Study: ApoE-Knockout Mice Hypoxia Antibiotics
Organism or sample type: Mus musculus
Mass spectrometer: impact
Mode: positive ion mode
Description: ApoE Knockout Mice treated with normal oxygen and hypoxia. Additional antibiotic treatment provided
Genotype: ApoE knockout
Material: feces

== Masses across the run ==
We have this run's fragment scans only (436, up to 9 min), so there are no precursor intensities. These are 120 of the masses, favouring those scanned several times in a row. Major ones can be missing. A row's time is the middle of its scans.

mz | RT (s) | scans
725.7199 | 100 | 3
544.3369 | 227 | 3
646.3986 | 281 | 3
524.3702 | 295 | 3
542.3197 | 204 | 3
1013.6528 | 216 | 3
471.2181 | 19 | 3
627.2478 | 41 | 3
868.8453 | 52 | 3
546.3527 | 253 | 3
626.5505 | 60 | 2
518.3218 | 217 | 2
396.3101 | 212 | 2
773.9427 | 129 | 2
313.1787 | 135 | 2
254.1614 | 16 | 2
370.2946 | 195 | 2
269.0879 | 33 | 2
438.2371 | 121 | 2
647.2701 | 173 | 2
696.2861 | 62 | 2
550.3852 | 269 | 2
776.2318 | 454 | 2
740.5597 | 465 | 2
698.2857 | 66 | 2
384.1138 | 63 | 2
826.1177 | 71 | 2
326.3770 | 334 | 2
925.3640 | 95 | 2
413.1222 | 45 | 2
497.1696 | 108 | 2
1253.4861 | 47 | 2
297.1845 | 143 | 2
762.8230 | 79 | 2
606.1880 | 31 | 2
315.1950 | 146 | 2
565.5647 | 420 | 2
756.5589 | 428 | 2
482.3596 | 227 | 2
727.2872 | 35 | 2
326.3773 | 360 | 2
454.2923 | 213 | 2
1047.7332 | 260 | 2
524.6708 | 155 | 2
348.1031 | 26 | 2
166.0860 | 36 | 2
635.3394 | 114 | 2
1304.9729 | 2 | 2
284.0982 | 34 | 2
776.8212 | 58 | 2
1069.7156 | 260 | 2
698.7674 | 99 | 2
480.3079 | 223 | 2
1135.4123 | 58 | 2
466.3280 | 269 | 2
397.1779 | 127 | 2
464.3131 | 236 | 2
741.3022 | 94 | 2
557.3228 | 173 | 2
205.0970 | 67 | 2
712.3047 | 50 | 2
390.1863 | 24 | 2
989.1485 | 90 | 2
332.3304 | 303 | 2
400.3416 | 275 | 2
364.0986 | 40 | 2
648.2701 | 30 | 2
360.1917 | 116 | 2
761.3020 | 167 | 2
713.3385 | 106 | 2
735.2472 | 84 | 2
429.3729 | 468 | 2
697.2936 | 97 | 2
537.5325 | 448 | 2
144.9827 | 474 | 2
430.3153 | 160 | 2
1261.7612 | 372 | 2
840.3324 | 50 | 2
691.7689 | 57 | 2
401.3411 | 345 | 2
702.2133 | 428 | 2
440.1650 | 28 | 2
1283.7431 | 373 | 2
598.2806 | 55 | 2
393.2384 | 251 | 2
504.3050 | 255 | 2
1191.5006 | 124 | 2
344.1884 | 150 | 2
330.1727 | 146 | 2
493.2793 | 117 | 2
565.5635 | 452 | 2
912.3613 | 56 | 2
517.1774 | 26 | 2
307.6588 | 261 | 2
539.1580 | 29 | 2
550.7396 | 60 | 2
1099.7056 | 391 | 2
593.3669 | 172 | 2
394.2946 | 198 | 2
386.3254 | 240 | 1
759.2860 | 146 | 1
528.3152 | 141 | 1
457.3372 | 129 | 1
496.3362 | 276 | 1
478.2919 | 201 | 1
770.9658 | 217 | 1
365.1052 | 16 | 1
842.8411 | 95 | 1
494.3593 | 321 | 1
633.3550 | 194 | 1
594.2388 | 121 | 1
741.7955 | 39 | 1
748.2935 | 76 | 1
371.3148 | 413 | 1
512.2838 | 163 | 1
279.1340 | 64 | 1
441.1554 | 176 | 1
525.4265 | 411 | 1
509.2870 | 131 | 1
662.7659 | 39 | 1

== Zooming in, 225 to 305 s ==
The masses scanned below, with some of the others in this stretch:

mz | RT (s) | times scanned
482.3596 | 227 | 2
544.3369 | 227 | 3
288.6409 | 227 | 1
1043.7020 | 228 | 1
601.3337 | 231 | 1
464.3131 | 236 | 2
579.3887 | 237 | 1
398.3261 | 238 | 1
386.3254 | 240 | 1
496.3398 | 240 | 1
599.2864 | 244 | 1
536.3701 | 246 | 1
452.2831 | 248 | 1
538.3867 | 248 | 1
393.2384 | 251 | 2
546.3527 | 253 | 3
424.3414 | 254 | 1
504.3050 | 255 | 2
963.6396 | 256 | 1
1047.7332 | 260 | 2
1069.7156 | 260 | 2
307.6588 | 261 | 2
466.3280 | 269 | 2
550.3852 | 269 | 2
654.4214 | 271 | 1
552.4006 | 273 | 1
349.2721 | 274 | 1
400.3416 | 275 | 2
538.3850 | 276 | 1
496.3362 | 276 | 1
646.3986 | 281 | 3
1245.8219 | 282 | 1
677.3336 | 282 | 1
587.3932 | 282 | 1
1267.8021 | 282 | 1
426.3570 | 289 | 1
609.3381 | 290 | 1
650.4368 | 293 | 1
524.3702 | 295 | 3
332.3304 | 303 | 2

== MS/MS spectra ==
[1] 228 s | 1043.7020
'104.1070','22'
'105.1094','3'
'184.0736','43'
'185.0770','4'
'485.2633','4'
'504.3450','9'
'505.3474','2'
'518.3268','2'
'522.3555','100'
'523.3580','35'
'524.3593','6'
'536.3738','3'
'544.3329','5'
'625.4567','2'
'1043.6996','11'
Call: Composition C52H105N2O14P2+; not identified further. Some main peaks are unassigned, so the spectrum may be mixed.

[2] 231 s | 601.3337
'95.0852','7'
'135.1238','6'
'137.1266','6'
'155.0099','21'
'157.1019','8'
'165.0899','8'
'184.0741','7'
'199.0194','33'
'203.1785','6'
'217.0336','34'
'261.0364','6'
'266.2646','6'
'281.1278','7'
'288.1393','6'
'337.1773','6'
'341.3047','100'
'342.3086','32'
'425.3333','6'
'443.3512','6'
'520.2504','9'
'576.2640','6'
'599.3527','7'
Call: A weak lead: LPI 18:0, C27H53O12P, [M+H]+. (p = 0.66).
Fragment ions:
  95.0852: C7H11+
  155.0099: C3H8O5P+
  165.0899: C10H13O2+
  203.1785: C15H23+
  217.0336: C8H9O7+
  261.0364: C6H14O9P+
  281.1278: C15H22O3P+
  337.1773: C15H30O6P+
  341.3047: C21H41O3+

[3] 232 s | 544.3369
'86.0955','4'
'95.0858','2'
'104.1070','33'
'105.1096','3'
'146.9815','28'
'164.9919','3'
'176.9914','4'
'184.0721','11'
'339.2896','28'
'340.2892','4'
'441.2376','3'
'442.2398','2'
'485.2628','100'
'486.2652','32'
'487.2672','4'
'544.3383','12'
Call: Likely formula C26H52NO7P ([M+Na]+, ion C26H52NNaO7P+). (p = 0.98). Class: Glycerophospholipids.
Fragment ions:
  86.0955: C5H12N+
  104.1070: C5H14NO+
  146.9815: C2H5NaO4P+
  176.9914: C3H7NaO5P+
  339.2896: C21H39O3+
  485.2628: C23H43NaO7P+
  544.3383: C26H52NNaO7P+ (precursor)

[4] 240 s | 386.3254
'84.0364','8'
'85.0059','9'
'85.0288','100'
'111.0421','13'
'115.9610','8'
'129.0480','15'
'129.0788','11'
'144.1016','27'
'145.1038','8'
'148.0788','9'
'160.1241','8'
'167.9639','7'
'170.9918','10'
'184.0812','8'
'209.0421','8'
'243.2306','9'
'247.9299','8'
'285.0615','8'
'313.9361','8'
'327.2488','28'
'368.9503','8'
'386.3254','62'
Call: Ion formula probably C22H44NO4+. (p = 0.80). Class: Fatty Acyls.
Fragment ions:
  85.0288: C4H5O2+
  144.1016: C7H14NO2+
  243.2306: C15H31O2+
  386.3254: C22H44NO4+ (precursor)

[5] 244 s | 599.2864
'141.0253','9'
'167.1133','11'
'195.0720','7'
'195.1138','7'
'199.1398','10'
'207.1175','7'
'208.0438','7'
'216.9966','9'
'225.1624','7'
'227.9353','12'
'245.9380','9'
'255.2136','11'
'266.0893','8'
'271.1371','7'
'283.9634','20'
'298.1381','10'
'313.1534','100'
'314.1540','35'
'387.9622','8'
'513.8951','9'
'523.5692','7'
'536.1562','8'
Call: Ion formula probably C34H39N4O6+. A better scan would help confirm this. (p = 0.74).
Fragment ions:
  167.1133: C4H15N4O3+
  195.0720: C4H11N4O5+
  207.1175: C16H15+
  225.1624: C17H21+
  298.1381: C13H20N3O5+
  313.1534: C18H21N2O3+

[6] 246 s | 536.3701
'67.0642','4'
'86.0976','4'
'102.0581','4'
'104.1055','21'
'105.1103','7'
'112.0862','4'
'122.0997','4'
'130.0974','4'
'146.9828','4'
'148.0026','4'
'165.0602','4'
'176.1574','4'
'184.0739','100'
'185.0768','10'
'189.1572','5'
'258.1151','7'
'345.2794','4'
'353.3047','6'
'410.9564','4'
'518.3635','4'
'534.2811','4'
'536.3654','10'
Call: A weak lead: LPC 19:1, C27H54NO7P, [M+H]+. (p = 0.61).
Fragment ions:
  184.0739: C5H15NO4P+
  353.3047: C22H41O3+
  536.3654: C27H55NO7P+ (precursor)

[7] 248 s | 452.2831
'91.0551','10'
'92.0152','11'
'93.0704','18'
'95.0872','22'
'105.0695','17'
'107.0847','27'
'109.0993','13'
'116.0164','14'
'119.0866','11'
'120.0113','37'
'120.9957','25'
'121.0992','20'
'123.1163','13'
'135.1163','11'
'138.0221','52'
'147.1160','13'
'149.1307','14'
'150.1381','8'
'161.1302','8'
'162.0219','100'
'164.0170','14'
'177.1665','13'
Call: Tentatively CC(=O)NC(CS(=O)CC=C(C)CCC=C(C)CCC=C(C)CCC=C(C)C)C(=O)O (C25H41NO4S, [M+H]+). (p = 0.55).
Structure candidates for C25H41NO4S [M+H]+, most likely first:
  CC(=O)NC(CS(=O)CC=C(C)CCC=C(C)CCC=C(C)CCC=C(C)C)C(=O)O (0.55)
  none of these (0.45)
Fragment ions:
  91.0551: C7H7+
  92.0152: C2H6NOS+
  93.0704: C7H9+
  105.0695: C8H9+
  107.0847: C8H11+
  116.0164: C4H6NOS+
  120.0113: C3H6NO2S+
  120.9957: C3H5O3S+
  123.1163: C9H15+
  135.1163: C10H15+
  138.0221: C3H8NO3S+
  147.1160: C11H15+
  162.0219: C5H8NO3S+
  164.0170: C8H6NOS+

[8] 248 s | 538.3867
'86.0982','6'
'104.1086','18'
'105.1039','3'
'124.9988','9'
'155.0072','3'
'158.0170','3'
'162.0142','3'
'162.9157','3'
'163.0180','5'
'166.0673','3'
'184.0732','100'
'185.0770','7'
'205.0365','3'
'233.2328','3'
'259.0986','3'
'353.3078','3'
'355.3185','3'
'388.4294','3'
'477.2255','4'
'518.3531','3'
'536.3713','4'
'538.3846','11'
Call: Likely formula C27H56NO7P ([M+H]+, ion C27H57NO7P+). A better scan would help confirm this. (p = 0.84).
Fragment ions:
  124.9988: C2H6O4P+
  184.0732: C5H15NO4P+
  538.3846: C27H57NO7P+ (precursor)

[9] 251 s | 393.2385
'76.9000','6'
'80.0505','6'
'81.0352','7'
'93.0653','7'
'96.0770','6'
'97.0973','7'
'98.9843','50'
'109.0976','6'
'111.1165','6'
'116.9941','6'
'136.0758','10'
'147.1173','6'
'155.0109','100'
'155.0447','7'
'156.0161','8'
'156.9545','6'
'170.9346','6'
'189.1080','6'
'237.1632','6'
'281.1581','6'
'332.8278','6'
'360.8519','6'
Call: Likely formula C19H37O6P ([M+H]+, ion C19H38O6P+). (p = 0.76).
Structure candidates for C19H37O6P [M+H]+, most likely first:
  CPA(16:0/0:0), CCCCCCCCCCCCCCCC(=O)OCC1COP(=O)(O)O1 (0.44)
  none of these (0.56)
Fragment ions:
  98.9843: H4O4P+
  111.1165: C8H15+
  147.1173: C11H15+
  155.0109: C3H8O5P+

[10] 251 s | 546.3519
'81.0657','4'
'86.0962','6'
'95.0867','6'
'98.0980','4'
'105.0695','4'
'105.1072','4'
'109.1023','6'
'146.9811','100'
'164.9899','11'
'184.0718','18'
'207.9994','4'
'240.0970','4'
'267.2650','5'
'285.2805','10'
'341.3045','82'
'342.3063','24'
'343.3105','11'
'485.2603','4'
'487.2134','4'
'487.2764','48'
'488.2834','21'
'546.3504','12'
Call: Likely the lipid LPC 18:0 (C26H54NO7P, [M+Na]+). (p = 0.75).
Fragment ions:
  86.0962: C5H12N+
  146.9811: C2H5NaO4P+
  341.3045: C21H41O3+
  487.2764: C23H45NaO7P+
  546.3504: C26H54NNaO7P+ (precursor)

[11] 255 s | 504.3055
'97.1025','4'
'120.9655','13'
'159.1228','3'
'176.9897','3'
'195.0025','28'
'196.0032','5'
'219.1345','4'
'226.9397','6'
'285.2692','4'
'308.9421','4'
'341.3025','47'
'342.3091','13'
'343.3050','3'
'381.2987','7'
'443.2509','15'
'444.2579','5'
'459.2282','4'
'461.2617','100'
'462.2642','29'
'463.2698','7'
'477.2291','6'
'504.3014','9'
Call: Level 3: C23H48NO7P | [M+Na]+ | LPE 18:0 or isomer. Class: lysophosphatidylethanolamine.
Fragment ions:
  195.0025: C3H9NaO6P+
  341.3025: C21H41O3+
  443.2509: C21H41NaO6P+
  461.2617: C21H43NaO7P+
  504.3014: C23H48NNaO7P+ (precursor)

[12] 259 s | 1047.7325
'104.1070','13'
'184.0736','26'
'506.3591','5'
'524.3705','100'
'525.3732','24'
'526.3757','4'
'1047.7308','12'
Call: Composition C52H109N2O14P2+; not identified further. Some main peaks are unassigned, so the spectrum may be mixed.

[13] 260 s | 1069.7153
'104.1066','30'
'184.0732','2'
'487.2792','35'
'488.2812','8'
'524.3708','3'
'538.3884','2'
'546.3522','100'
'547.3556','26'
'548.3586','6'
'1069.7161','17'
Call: Composition C52H108N2NaO14P2+; not identified further. Some main peaks are unassigned, so the spectrum may be mixed.

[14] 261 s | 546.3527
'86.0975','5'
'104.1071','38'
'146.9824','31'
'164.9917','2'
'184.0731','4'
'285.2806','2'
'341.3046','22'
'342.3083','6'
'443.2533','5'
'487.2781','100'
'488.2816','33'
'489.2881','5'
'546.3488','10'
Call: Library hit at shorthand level: LPC 18:0 | C26H54NO7P | [M+Na]+. Branching and the place of the chain on the backbone are not determined. (lysophosphatidylcholine).
Fragment ions:
  104.1071: C5H14NO+
  146.9824: C2H5NaO4P+
  341.3046: C21H41O3+
  487.2781: C23H45NaO7P+
  546.3488: C26H54NNaO7P+ (precursor)

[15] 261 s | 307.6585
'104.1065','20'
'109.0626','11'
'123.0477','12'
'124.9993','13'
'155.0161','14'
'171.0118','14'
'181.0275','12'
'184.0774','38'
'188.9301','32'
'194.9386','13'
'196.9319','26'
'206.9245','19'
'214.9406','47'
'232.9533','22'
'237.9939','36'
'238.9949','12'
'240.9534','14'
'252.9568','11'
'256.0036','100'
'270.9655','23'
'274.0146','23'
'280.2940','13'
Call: By mass alone: 104.1065 C5H14NO+. Possible markers: 104.1065 (choline).

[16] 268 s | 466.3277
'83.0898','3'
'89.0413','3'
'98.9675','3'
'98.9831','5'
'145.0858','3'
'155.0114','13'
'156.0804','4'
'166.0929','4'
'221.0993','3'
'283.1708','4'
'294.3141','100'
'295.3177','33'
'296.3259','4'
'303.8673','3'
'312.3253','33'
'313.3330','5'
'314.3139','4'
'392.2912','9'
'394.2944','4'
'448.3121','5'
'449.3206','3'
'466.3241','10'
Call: Likely formula C23H48NO6P ([M+H]+, ion C23H49NO6P+). (p = 0.94). Class: Glycerophospholipids.
Structure candidates for C23H48NO6P [M+H]+, most likely first:
  CCCCCCCCC=CCCCCCCCCNCCOP(=O)(O)OCC(O)CO (in silico) (0.09)
  none of these (0.91)
Fragment ions:
  98.9831: H4O4P+
  294.3141: C20H40N+
  312.3253: C20H42NO+
  392.2912: C20H43NO4P+
  466.3241: C23H49NO6P+ (precursor)

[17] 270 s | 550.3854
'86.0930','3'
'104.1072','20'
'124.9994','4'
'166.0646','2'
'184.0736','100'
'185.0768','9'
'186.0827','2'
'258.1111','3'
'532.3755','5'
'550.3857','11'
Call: [M+H]+ of LPC 20:1, C28H56NO7P (rule-based lipid annotation).
Fragment ions:
  104.1072: C5H14NO+
  124.9994: C2H6O4P+
  184.0736: C5H15NO4P+
  532.3755: C28H55NO6P+
  550.3857: C28H57NO7P+ (precursor)

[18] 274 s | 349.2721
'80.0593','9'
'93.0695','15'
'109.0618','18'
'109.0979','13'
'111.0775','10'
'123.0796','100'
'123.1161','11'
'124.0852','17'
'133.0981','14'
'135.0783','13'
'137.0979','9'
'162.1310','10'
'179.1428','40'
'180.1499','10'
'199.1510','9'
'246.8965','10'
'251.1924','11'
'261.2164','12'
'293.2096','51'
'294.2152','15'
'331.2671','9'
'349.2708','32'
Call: Ion formula probably C22H37O3+. (p = 0.86).
Structure candidates for C22H36O3 [M+H]+, most likely first:
  CCCC=Cc1oc(CCCCCCCCCCC(=O)O)c(C)c1C (0.05)
  12,15-Epoxy-13,14-dimethyleicosa-10,12,14-trienoic acid, CCCCCc1oc(C=CCCCCCCCCC(=O)O)c(C)c1C (0.04)
  none of these (0.91)
Fragment ions:
  93.0695: C7H9+
  123.0796: C8H11O+
  123.1161: C9H15+
  179.1428: C12H19O+
  293.2096: C18H29O3+
  349.2708: C22H37O3+ (precursor)

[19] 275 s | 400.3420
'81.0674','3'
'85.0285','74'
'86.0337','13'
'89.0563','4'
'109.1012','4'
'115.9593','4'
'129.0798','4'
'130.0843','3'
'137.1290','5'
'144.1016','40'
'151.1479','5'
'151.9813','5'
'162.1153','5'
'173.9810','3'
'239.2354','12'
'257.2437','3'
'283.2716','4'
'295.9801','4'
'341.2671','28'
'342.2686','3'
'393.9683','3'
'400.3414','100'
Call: Level 3: CAR 16:0 | C23H45NO4 | [M+H]+. Branching and the place of the chain on the backbone are not determined.
Fragment ions:
  85.0285: C4H5O2+
  109.1012: C8H13+
  144.1016: C7H14NO2+
  151.1479: C11H19+
  239.2354: C16H31O+
  341.2671: C20H37O4+
  400.3414: C23H46NO4+ (precursor)

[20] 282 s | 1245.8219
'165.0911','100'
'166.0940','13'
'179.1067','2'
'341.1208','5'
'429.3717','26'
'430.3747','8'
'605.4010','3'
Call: Ion formula probably C70H117O18+. (p = 0.77). Class: Prenol lipids.
Fragment ions:
  165.0911: C10H13O2+
  341.1208: C16H21O8+
  429.3717: C29H49O2+

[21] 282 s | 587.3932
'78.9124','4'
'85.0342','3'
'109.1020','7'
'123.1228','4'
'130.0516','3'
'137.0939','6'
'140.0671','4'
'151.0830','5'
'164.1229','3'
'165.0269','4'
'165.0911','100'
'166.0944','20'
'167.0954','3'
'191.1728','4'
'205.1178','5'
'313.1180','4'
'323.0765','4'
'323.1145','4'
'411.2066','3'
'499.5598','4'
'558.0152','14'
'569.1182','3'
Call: Ion formula probably C35H55O7+. (p = 0.80). Class: Prenol lipids.
Fragment ions:
  165.0911: C10H13O2+

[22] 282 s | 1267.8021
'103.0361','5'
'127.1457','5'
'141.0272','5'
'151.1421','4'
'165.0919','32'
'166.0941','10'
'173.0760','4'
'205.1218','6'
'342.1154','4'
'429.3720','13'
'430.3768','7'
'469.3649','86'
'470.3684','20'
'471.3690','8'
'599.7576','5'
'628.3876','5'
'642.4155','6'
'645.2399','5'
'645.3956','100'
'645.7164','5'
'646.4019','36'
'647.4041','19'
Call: Composition C70H116NaO18+; not identified further. Some main peaks are unassigned, so the spectrum may be mixed.

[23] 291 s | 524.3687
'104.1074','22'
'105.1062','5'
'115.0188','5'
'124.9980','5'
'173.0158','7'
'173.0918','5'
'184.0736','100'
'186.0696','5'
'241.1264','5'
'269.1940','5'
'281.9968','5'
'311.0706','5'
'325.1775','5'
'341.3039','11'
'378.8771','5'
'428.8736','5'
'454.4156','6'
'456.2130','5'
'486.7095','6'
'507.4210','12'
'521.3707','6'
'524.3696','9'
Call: Level 3: LPC 18:0 | C26H54NO7P | [M+H]+.
Fragment ions:
  104.1074: C5H14NO+
  184.0736: C5H15NO4P+
  325.1775: C14H30O6P+
  341.3039: C21H41O3+
  524.3696: C26H55NO7P+ (precursor)

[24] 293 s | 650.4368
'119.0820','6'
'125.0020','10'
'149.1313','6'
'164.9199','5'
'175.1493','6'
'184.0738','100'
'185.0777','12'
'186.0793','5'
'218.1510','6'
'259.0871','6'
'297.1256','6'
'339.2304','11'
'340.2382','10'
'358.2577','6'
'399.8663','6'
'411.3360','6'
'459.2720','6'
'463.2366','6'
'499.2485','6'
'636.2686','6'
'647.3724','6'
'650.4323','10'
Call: Likely formula C33H64NO9P ([M+H]+, ion C33H65NO9P+). (p = 0.90). Class: Glycerophospholipids.
Fragment ions:
  149.1313: C11H17+
  184.0738: C5H15NO4P+
  358.2577: C19H36NO5+
  459.2720: C20H44O9P+
  650.4323: C33H65NO9P+ (precursor)

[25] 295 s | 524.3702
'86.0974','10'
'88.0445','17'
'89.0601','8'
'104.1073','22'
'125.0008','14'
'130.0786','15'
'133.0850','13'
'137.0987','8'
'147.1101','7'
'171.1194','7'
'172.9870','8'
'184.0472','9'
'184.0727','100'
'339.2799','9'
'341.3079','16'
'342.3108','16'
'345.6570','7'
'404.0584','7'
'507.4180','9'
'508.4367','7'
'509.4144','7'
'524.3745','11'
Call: Fragments are those of a lysophosphatidylcholine. Mass fits LPC 18:0, C26H54NO7P, as [M+H]+.
Fragment ions:
  104.1073: C5H14NO+
  184.0727: C5H15NO4P+
  341.3079: C24H39N+•
  524.3745: C26H55NO7P+ (precursor)

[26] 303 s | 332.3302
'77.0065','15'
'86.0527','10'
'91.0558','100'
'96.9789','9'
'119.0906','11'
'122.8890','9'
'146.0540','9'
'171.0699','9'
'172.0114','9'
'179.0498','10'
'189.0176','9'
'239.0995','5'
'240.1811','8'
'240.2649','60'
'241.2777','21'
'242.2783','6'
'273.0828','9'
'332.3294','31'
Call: Composition C23H42N+; not identified further. A better scan would help confirm this. Some main peaks are unassigned, so the spectrum may be mixed.

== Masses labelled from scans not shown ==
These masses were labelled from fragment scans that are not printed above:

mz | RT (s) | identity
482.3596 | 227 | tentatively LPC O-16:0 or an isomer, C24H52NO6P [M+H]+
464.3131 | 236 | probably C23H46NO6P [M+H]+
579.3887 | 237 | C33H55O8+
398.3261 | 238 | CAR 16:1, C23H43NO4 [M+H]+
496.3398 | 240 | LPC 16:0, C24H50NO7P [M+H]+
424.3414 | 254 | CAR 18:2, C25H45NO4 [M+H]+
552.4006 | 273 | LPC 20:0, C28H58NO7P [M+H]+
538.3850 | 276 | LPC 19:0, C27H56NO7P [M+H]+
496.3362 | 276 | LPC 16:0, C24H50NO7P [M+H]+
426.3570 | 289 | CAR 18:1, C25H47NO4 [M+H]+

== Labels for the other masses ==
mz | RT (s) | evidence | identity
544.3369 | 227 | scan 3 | probably C26H52NO7P [M+Na]+
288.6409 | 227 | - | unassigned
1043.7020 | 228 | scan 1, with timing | probably [2M+H]+ of the molecule that gives 544.3369 (C26H52NO7P)
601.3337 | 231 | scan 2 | tentatively LPI 18:0, C27H53O12P [M+H]+
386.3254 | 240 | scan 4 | tentatively C22H44NO4+
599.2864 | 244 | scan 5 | tentatively C34H39N4O6+
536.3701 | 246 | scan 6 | tentatively LPC 19:1, C27H54NO7P [M+H]+
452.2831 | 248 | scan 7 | tentatively CC(=O)NC(CS(=O)CC=C(C)CCC=C(C)CCC=C(C)CCC=C(C)C)C(=O)O, C25H41NO4S [M+H]+
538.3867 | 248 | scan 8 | probably C27H56NO7P [M+H]+
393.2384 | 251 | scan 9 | probably C19H37O6P [M+H]+
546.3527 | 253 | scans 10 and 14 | likely LPC 18:0, C26H54NO7P [M+Na]+
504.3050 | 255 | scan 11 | tentatively LPE 18:0 or an isomer, C23H48NO7P [M+Na]+
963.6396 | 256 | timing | probably [2M+H]+ of the molecule that gives 504.3050 (tentatively LPE 18:0 or an isomer)
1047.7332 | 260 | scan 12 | probably C52H109N2O14P2+ (the spectrum may be mixed)
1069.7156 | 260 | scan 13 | probably C52H108N2NaO14P2+ (the spectrum may be mixed)
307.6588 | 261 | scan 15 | unassigned
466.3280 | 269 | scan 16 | probably C23H48NO6P [M+H]+
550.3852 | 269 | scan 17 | LPC 20:1, C28H56NO7P [M+H]+
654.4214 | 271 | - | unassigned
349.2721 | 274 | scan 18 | tentatively C22H37O3+
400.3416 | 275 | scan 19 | CAR 16:0, C23H45NO4 [M+H]+
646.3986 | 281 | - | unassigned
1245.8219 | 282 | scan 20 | tentatively C70H117O18+
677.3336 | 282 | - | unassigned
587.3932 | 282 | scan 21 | tentatively C35H55O7+
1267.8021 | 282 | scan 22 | probably C70H116NaO18+ (the spectrum may be mixed)
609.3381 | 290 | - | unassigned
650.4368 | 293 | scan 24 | probably C33H64NO9P [M+H]+
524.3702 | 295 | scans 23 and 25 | LPC 18:0, C26H54NO7P [M+H]+
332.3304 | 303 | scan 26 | probably C23H42N+ (the spectrum may be mixed)

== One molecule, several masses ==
- At 227 s, 2 masses probably come from one molecule, C26H52NO7P: 544.3369 [M+Na]+ and 1043.7020 [2M+H]+.
- At 255 s, 2 masses probably come from one molecule, tentatively LPE 18:0 or an isomer (C23H48NO7P): 504.3050 [M+Na]+ and 963.6396 [2M+H]+.